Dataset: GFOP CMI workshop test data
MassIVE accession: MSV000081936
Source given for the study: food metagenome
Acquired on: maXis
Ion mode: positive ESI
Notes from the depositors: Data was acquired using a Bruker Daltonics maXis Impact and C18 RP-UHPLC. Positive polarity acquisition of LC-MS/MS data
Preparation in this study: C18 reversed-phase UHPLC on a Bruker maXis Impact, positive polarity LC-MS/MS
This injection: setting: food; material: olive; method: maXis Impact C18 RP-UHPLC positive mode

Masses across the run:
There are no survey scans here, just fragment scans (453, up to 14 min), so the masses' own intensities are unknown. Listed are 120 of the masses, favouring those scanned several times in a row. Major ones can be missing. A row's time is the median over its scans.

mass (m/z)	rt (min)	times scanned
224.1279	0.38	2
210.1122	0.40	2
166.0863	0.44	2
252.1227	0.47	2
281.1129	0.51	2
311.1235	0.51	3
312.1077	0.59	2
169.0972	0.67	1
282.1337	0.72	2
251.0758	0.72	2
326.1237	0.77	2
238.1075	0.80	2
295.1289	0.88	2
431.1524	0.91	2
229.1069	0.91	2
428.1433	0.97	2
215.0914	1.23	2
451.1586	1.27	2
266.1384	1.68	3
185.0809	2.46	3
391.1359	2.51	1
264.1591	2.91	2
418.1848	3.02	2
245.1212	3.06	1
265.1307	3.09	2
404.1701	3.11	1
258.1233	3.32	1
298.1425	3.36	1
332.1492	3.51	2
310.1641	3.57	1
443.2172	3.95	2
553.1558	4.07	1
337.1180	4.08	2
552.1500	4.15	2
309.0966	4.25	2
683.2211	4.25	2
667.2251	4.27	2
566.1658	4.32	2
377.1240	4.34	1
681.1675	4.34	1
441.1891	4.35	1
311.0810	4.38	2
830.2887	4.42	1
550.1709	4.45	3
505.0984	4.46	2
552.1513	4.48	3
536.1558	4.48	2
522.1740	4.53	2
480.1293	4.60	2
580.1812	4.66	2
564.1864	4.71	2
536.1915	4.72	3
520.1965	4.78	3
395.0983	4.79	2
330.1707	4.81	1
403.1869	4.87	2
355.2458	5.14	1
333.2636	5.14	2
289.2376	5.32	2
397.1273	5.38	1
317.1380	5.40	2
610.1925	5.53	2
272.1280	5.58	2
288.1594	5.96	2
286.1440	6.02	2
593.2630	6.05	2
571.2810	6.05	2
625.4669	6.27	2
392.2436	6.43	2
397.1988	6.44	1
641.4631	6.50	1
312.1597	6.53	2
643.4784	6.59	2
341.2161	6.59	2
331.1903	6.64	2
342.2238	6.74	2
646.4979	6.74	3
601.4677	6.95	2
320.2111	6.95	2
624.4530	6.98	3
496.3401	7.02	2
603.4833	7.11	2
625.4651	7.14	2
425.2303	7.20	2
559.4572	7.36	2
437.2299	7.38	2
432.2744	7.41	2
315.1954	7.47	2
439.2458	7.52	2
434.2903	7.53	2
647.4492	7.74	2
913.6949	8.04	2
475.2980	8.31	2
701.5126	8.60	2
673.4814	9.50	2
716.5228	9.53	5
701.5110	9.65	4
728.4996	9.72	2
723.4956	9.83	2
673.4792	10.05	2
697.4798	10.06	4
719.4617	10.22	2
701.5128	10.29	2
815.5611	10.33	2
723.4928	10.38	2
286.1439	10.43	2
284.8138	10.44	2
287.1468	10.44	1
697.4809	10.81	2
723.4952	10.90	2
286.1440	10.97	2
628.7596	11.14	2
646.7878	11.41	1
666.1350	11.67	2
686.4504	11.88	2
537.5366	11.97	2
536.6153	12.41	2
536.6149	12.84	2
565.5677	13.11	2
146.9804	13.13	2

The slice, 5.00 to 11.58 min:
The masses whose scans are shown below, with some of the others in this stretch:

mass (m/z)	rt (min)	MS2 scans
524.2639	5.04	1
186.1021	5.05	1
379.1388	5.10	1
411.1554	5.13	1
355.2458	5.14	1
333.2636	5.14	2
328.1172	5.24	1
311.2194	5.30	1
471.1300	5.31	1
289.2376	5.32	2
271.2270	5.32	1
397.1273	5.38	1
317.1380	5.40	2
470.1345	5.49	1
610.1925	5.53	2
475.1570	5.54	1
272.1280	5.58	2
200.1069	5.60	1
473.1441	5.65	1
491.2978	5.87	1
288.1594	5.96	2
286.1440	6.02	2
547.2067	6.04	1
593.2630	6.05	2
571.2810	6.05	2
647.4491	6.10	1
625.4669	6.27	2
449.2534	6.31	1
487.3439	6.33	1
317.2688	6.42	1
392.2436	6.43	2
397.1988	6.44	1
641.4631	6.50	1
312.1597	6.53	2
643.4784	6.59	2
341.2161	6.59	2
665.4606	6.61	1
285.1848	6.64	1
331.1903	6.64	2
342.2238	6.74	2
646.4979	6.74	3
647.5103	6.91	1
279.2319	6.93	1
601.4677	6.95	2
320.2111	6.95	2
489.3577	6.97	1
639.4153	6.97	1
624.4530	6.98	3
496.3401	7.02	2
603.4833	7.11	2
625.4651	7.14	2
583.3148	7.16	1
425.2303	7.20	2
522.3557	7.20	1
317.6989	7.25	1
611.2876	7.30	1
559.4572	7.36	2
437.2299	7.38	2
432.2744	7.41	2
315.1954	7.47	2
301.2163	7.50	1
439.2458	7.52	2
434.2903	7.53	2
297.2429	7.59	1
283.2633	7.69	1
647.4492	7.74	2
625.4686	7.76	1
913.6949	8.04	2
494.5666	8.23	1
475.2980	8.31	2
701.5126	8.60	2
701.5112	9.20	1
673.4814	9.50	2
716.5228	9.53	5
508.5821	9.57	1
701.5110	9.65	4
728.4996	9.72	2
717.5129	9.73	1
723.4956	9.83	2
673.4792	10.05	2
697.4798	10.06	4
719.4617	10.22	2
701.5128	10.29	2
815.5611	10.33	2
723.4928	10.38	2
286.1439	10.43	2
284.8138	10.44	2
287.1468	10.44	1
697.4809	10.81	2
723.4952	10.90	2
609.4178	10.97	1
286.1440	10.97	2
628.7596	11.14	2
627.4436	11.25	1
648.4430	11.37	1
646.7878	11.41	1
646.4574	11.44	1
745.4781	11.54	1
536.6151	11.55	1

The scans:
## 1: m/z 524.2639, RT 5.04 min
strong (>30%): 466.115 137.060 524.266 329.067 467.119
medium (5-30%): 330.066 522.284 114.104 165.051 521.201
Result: No confident formula. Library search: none.

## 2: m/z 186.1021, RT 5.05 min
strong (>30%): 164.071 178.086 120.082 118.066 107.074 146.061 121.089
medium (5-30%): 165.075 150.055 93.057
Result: Small ions: 118.066 C8H8N+. No confident formula. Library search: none.

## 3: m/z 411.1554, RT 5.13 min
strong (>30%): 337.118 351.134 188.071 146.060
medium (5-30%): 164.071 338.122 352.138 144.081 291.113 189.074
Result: The ion is C22H23N2O6+. Estimated probability 0.95.

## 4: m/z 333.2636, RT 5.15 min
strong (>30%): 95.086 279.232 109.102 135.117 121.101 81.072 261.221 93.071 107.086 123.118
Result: Likely formula C18H36O5 ([M+H]+, ion C18H37O5+). Estimated probability 0.98. Class: Fatty Acyls.

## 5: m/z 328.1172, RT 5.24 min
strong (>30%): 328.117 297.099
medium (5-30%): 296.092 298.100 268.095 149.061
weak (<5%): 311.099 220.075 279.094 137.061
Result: Precursor loses CH4O to 296.092, C2H4O2 to 268.095. Ranked ion formulas (unconfirmed): C18H18NO5+ 0.21. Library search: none.

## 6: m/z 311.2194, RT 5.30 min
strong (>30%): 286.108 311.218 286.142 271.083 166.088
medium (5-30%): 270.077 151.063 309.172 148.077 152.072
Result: The ion is C16H32NaO4+. This ion alone may not settle the call. Some main peaks are unassigned, so the spectrum may be mixed.

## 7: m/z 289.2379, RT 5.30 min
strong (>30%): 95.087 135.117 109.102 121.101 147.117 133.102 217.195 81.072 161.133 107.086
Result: The ion is C16H33O4+. Estimated probability 1.00.

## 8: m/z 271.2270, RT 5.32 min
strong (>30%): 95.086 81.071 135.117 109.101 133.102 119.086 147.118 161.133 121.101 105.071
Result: The ion is C16H31O3+. This ion alone may not settle the call. Estimated probability 0.98.

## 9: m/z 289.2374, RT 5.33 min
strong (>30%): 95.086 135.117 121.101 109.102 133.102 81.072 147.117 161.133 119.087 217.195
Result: No confident formula. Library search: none.

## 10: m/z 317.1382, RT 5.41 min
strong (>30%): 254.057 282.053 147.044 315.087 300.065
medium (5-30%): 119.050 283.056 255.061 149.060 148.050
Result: Best ion formula, uncertain: C18H21O5+. Some main peaks are unassigned, so the spectrum may be mixed.

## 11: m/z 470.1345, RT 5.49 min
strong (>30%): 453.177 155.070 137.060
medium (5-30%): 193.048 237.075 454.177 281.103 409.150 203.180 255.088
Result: Small ions: 155.070 C8H11O3+. No confident formula. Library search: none.

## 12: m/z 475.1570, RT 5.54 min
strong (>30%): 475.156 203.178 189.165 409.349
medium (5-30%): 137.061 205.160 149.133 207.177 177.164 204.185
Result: Best ion formula, uncertain: C22H28NaO10+.

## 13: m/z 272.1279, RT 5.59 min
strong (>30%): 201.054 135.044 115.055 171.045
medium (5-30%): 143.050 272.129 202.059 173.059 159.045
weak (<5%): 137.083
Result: Neutral formula C16H17NO3 ([M+H]+); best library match Piperyline, SMILES O=C(C=CC=Cc1ccc2c(c1)OCO2)N1CCCC1. (Organoheterocyclic compounds > Benzodioxoles)

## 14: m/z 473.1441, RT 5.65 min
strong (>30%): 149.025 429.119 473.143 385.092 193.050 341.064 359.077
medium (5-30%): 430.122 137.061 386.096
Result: Likely formula C24H24O10 ([M+H]+, ion C24H25O10+). Estimated probability 0.92. Class: Carboxylic acids and derivatives.
Ranked candidates for C24H24O10 [M+H]+: O=C1OCCOCCOC(=O)c2ccc(cc2)C(=O)OCCOCCOC(=O)c2ccc1cc2, p=0.49; O=C1OCCOCCOC(=O)c2cccc(c2)C(=O)OCCOCCOC(=O)c2cccc1c2, p=0.10; O=C1OCCOCCOC(=O)c2ccccc2C(=O)OCCOCCOC(=O)c2ccccc21, p=0.05; not listed, p=0.36

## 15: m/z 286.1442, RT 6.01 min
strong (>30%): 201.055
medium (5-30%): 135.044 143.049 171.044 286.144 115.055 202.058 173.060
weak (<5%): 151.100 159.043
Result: [M+H]+, C17H19NO3, O=C(C=CC=Cc1ccc2c(c1)OCO2)N1CCCCC1, Piperine [level 2]. Compound class: Alkaloids and derivatives.

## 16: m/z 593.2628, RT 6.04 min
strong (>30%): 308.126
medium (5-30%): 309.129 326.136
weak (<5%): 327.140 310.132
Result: Elutes with scan 15, and the two masses fit one molecule, C17H19NO3, as [M+H]+ there and [2M+Na]+ here. So this ion is probably C34H38N2NaO6+.

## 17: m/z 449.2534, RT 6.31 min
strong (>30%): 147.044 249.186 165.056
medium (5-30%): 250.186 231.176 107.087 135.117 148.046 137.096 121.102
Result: Small ions: 137.096 C9H13O+, 135.117 C10H15+. No confident formula. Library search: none.

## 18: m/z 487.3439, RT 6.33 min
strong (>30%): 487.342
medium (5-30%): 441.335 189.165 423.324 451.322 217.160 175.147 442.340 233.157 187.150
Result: Precursor loses 2 H2O to 451.322. No confident formula. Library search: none.

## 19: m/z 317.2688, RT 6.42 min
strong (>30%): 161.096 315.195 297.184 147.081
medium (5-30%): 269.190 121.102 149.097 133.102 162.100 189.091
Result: Best ion formula, uncertain: C18H37O4+.

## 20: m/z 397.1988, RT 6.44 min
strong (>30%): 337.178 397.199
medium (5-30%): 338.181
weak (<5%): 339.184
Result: Precursor loses C2H4O2 to 337.178. Best ion formula, uncertain: C22H30NaO5+. Estimated probability 0.89.

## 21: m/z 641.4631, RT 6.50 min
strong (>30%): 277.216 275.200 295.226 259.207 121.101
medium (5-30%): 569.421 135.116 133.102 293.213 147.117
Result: Small ions: 147.117 C11H15+, 133.102 C10H13+, 121.101 C9H13+. No confident formula. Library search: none.

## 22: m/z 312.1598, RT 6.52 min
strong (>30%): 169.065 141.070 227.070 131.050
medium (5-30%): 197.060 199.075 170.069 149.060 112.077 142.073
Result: Likely Piperettine, O=C(C=CC=CC=Cc1ccc2c(c1)OCO2)N1CCCCC1 (C19H21NO3, [M+H]+). Estimated probability 0.71. Class: Benzodioxoles.
Ranked candidates for C19H21NO3 [M+H]+: Piperettine, O=C(C=CC=CC=Cc1ccc2c(c1)OCO2)N1CCCCC1, p=0.71; not listed, p=0.29

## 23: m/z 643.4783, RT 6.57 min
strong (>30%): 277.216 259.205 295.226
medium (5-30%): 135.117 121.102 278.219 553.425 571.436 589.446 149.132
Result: Precursor loses 3 H2O to 589.446. Likely formula C36H66O9 ([M+H]+, ion C36H67O9+). Estimated probability 0.71.

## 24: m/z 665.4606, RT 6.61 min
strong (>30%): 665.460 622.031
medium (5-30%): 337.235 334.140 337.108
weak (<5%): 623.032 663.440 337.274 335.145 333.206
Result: Appears at about the same time as scan 23, and the two masses fit one molecule, C36H66O9, as [M+H]+ there and [M+Na]+ here. So this ion is probably C36H66NaO9+.

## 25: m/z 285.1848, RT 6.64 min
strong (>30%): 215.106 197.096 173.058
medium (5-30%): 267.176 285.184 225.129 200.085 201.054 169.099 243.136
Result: Best ion formula, uncertain: C19H25O2+. The call may need more than this one scan.

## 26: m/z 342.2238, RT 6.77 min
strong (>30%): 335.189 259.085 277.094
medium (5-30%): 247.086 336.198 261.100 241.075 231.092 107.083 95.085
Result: Small ions: 95.085 C7H11+. No confident formula. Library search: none.

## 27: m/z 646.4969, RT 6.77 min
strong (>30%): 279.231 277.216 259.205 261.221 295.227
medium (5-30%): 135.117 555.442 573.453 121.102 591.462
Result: Small ions: 135.117 C10H15+, 121.102 C9H13+. No confident formula. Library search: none.

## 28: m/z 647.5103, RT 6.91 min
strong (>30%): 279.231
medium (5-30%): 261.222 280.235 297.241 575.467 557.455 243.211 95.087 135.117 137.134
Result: Best ion formula, uncertain: C36H71O9+. Estimated probability 0.57.

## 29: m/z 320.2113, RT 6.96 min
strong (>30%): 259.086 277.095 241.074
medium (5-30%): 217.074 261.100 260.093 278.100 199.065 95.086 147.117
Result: Small ions: 147.117 C11H15+, 95.086 C7H11+. No confident formula. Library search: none.

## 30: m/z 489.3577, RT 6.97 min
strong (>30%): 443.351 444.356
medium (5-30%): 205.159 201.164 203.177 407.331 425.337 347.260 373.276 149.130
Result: [M+H]+ of C30H48O5; a weak lead is Asiatic Acid, CC1CCC2(C(=O)O)CCC3(C)C(=CCC4C5(C)CC(O)C(O)C(C)(CO)C5CCC43C)C2C1C or something close to it. Estimated probability 0.58. Class: Prenol lipids.
Ranked candidates for C30H48O5 [M+H]+: Asiatic Acid, CC1CCC2(C(=O)O)CCC3(C)C(=CCC4C5(C)CC(O)C(O)C(C)(CO)C5CCC43C)C2C1C, p=0.27; bayogenin, CC1(C)CCC2(C(=O)O)CCC3(C)C(=CCC4C5(C)CC(O)C(O)C(C)(CO)C5CCC43C)C2C1, p=0.22; euscaphic acid, CC1CCC2(C(=O)O)CCC3(C)C(=CCC4C5(C)CC(O)C(O)C(C)(C)C5CCC43C)C2C1(C)O, p=0.17; CC1C(O)CC2(C(=O)O)CCC3(C)C(=CCC4C5(C)CC(O)C(O)C(C)(C)C5CCC43C)C2C1C, p=0.04; not listed, p=0.30

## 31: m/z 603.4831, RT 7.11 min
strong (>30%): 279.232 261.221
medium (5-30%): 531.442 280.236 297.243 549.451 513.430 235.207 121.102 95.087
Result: Precursor loses 3 H2O to 549.451. Likely formula C34H66O8 ([M+H]+, ion C34H67O8+). Estimated probability 0.77.

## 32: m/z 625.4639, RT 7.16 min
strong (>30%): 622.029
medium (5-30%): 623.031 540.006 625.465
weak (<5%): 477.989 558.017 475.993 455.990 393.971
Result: Appears at about the same time as scan 31, and together they fit one molecule, C34H66O8, as [M+H]+ there and [M+Na]+ here. That would make the ion C34H66NaO8+.

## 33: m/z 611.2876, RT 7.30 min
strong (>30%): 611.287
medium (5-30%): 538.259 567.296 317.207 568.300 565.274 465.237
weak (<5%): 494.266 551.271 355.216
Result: Best ion formula, uncertain: C35H39N4O6+. Estimated probability 0.89. Class: Tetrapyrroles and derivatives.
Ranked candidates for C35H38N4O6 [M+H]+: CCC1c2cc3[nH]c4c(c3C)C(=O)C(C(=O)O)c4c3nc(cc4[nH]c(cc(n2)C1C)c(C(C)=O)c4C)C(C)C3CCC(=O)OC, p=0.08; C=Cc1c(C)c2cc3nc(c(CC(=O)OC)c4nc(cc5[nH]c(cc1[nH]2)c(C)c5CC)C(C)=C4C(=O)O)C(CCC(=O)O)C3C, p=0.07; C=CC1=C(C)C(C=c2[nH]c(=Cc3[nH]c(C=C4NC(=O)C(C)=C4C=C)c(C)c3CCC(=O)OC)c(CCC(=O)OC)c2C)=NC1=O, p=0.06; not listed, p=0.79

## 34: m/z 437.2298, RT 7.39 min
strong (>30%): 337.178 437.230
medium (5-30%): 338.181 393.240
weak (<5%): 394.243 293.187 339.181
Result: Best ion formula, uncertain: C25H34NaO5+. Estimated probability 0.66.

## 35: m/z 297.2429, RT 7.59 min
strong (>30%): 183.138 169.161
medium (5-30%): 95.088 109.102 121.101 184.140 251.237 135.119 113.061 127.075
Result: Precursor loses CH2O2 to 251.237. Tentatively the lipid FA 18:2;O (C18H32O3, [M+H]+). This scan alone may not settle the call. Estimated probability 0.51.

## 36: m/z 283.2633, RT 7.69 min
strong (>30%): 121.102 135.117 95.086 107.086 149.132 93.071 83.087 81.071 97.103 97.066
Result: No confident formula. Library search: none.

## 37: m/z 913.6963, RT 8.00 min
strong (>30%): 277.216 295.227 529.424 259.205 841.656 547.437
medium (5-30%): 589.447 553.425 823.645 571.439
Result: No confident formula. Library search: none.

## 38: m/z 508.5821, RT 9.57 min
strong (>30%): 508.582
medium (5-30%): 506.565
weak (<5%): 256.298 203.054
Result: The ion is C35H74N+.

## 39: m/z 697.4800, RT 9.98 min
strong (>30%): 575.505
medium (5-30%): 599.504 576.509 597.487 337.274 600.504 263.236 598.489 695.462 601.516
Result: Precursor loses H3PO4 to 599.504. Likely formula C39H69O8P ([M+H]+, ion C39H70O8P+). Estimated probability 0.86.

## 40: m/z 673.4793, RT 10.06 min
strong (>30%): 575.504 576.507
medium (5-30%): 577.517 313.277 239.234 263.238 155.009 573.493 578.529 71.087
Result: No confident formula. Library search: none.

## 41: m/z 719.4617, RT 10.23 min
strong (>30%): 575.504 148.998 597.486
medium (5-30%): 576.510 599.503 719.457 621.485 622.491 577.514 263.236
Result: Precursor loses H3PO4 to 621.485. Likely formula C39H69O8P ([M+Na]+, ion C39H69NaO8P+). Estimated probability 0.79.

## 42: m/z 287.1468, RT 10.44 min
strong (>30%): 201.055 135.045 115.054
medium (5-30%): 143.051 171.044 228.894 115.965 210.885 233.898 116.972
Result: Tentatively Piperine, O=C(C=CC=Cc1ccc2c(c1)OCO2)N1CCCCC1 (C17H19NO3, [M+H]+). The selected precursor is its M+1 isotope peak. Estimated probability 0.56.

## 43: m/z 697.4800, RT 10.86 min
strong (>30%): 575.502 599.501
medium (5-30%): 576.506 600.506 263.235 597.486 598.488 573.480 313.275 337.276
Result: Likely formula C39H69O8P ([M+H]+, ion C39H70O8P+). Estimated probability 0.81.

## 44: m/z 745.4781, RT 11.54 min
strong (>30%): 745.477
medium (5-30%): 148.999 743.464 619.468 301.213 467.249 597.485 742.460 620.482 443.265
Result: [M+Na]+ of C41H71O8P; probably CCC=CCC=CCC=CCC=CCC=CCCCC(=O)OC(COC(=O)CCCCCCCCCCCCCCC)COP(=O)(O)OCC or a near isomer.

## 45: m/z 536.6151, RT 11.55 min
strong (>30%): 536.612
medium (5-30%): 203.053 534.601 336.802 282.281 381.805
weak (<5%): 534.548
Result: Best ion formula, uncertain: C37H78N+.

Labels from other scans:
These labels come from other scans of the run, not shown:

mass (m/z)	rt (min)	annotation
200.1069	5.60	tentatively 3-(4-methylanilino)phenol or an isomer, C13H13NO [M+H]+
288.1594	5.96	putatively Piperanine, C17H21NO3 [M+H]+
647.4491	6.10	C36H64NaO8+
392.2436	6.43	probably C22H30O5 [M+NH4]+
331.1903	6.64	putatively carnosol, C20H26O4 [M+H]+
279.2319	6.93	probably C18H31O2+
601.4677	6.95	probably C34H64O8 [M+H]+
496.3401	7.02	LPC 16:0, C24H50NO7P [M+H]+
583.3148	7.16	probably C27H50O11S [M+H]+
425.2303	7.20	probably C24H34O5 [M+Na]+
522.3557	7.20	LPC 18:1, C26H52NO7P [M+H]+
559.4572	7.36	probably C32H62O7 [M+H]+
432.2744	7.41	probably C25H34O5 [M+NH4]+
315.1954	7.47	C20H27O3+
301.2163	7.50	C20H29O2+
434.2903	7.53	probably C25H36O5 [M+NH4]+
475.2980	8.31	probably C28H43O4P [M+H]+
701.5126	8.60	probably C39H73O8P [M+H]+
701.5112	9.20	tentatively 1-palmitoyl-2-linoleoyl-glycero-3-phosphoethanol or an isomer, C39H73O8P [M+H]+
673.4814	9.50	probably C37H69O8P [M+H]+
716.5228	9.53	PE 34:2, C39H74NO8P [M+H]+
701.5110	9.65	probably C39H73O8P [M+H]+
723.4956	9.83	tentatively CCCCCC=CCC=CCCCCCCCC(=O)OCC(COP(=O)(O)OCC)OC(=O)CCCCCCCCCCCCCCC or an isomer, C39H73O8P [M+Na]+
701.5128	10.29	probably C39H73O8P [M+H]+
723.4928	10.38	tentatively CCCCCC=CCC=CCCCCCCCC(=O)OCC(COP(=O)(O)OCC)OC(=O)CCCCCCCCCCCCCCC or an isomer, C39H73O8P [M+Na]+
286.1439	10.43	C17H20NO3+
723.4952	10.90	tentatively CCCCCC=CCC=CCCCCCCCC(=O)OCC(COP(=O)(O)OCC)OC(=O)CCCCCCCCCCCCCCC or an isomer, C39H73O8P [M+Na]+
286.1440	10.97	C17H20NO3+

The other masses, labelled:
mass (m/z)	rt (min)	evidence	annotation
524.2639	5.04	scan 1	unknown
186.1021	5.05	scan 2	unknown
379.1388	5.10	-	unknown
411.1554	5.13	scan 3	C22H23N2O6+
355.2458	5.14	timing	probably [M+Na]+ of the molecule that gives 333.2636 (C18H36O5)
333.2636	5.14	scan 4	probably C18H36O5 [M+H]+
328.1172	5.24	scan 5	unknown
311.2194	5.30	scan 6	probably C16H32NaO4+ (the spectrum may be mixed)
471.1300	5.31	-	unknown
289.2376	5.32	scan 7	C16H33O4+
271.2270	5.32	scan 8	probably C16H31O3+
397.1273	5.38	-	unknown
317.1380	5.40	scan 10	tentatively C18H21O5+ (the spectrum may be mixed)
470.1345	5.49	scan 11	unknown
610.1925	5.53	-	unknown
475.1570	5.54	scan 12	tentatively C22H28NaO10+
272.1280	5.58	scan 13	putatively Piperyline, C16H17NO3 [M+H]+
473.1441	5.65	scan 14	probably C24H24O10 [M+H]+
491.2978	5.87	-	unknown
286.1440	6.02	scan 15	putatively Piperine, C17H19NO3 [M+H]+
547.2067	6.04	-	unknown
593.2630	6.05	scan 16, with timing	probably [2M+Na]+ of the molecule that gives 286.1440 (putatively Piperine)
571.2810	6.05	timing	probably [2M+H]+ of the molecule that gives 286.1440 (putatively Piperine)
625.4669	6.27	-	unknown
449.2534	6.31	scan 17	unknown
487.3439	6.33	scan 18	unknown
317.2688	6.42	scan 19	tentatively C18H37O4+
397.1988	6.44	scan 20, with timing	probably [M+Na]+ of the molecule that gives 392.2436 (C22H30O5)
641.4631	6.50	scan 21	unknown
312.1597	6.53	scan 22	likely Piperettine, C19H21NO3 [M+H]+
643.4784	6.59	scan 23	probably C36H66O9 [M+H]+
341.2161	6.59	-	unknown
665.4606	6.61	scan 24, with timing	probably [M+Na]+ of the molecule that gives 643.4784 (C36H66O9)
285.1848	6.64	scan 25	tentatively C19H25O2+
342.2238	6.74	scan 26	unknown
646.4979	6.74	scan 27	unknown
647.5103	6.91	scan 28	tentatively C36H71O9+
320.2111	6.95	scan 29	unknown
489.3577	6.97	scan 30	tentatively Asiatic Acid or an isomer, C30H48O5 [M+H]+
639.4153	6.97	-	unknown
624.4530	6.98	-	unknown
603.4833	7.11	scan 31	probably C34H66O8 [M+H]+
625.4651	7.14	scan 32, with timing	probably [M+Na]+ of the molecule that gives 603.4833 (C34H66O8)
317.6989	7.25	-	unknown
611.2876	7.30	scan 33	tentatively C35H39N4O6+
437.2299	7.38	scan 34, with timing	probably [M+Na]+ of the molecule that gives 432.2744 (C25H34O5)
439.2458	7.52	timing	probably [M+Na]+ of the molecule that gives 434.2903 (C25H36O5)
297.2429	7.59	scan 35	tentatively FA 18:2;O, C18H32O3 [M+H]+
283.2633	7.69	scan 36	unknown
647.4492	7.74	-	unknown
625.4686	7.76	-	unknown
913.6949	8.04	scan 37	unknown
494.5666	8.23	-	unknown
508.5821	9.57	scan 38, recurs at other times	probably C35H74N+ (perhaps background, or a peak's tail)
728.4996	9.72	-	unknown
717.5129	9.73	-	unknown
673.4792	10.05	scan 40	unknown
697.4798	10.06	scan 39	probably C39H69O8P [M+H]+
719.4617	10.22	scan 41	probably C39H69O8P [M+Na]+
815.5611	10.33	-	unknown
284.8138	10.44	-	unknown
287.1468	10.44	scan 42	perhaps an isotope peak of C17H20NO3+
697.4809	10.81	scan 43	probably C39H69O8P [M+H]+
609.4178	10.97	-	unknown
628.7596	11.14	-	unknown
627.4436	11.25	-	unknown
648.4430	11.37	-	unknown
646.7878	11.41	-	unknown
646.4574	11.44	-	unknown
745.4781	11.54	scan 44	likely CCC=CCC=CCC=CCC=CCC=CCCCC(=O)OC(COC(=O)CCCCCCCCCCCCCCC)COP(=O)(O)OCC or an isomer, C41H71O8P [M+Na]+
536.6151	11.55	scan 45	tentatively C37H78N+

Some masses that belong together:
- At 5.14 min, 2 masses probably come from one molecule, C18H36O5: 333.2636 [M+H]+ and 355.2458 [M+Na]+.
- At 6.02 min, 3 masses probably come from one molecule, putatively Piperine (C17H19NO3): 286.1440 [M+H]+, 571.2810 [2M+H]+ and 593.2630 [2M+Na]+.
- At 6.43 min, 2 masses probably come from one molecule, C22H30O5: 392.2436 [M+NH4]+ and 397.1988 [M+Na]+.
- At 6.59 min, 2 masses probably come from one molecule, C36H66O9: 643.4784 [M+H]+ and 665.4606 [M+Na]+.
- At 7.11 min, 2 masses probably come from one molecule, C34H66O8: 603.4833 [M+H]+ and 625.4651 [M+Na]+.
- At 7.41 min, 2 masses probably come from one molecule, C25H34O5: 432.2744 [M+NH4]+ and 437.2299 [M+Na]+.
- At 7.53 min, 2 masses probably come from one molecule, C25H36O5: 434.2903 [M+NH4]+ and 439.2458 [M+Na]+.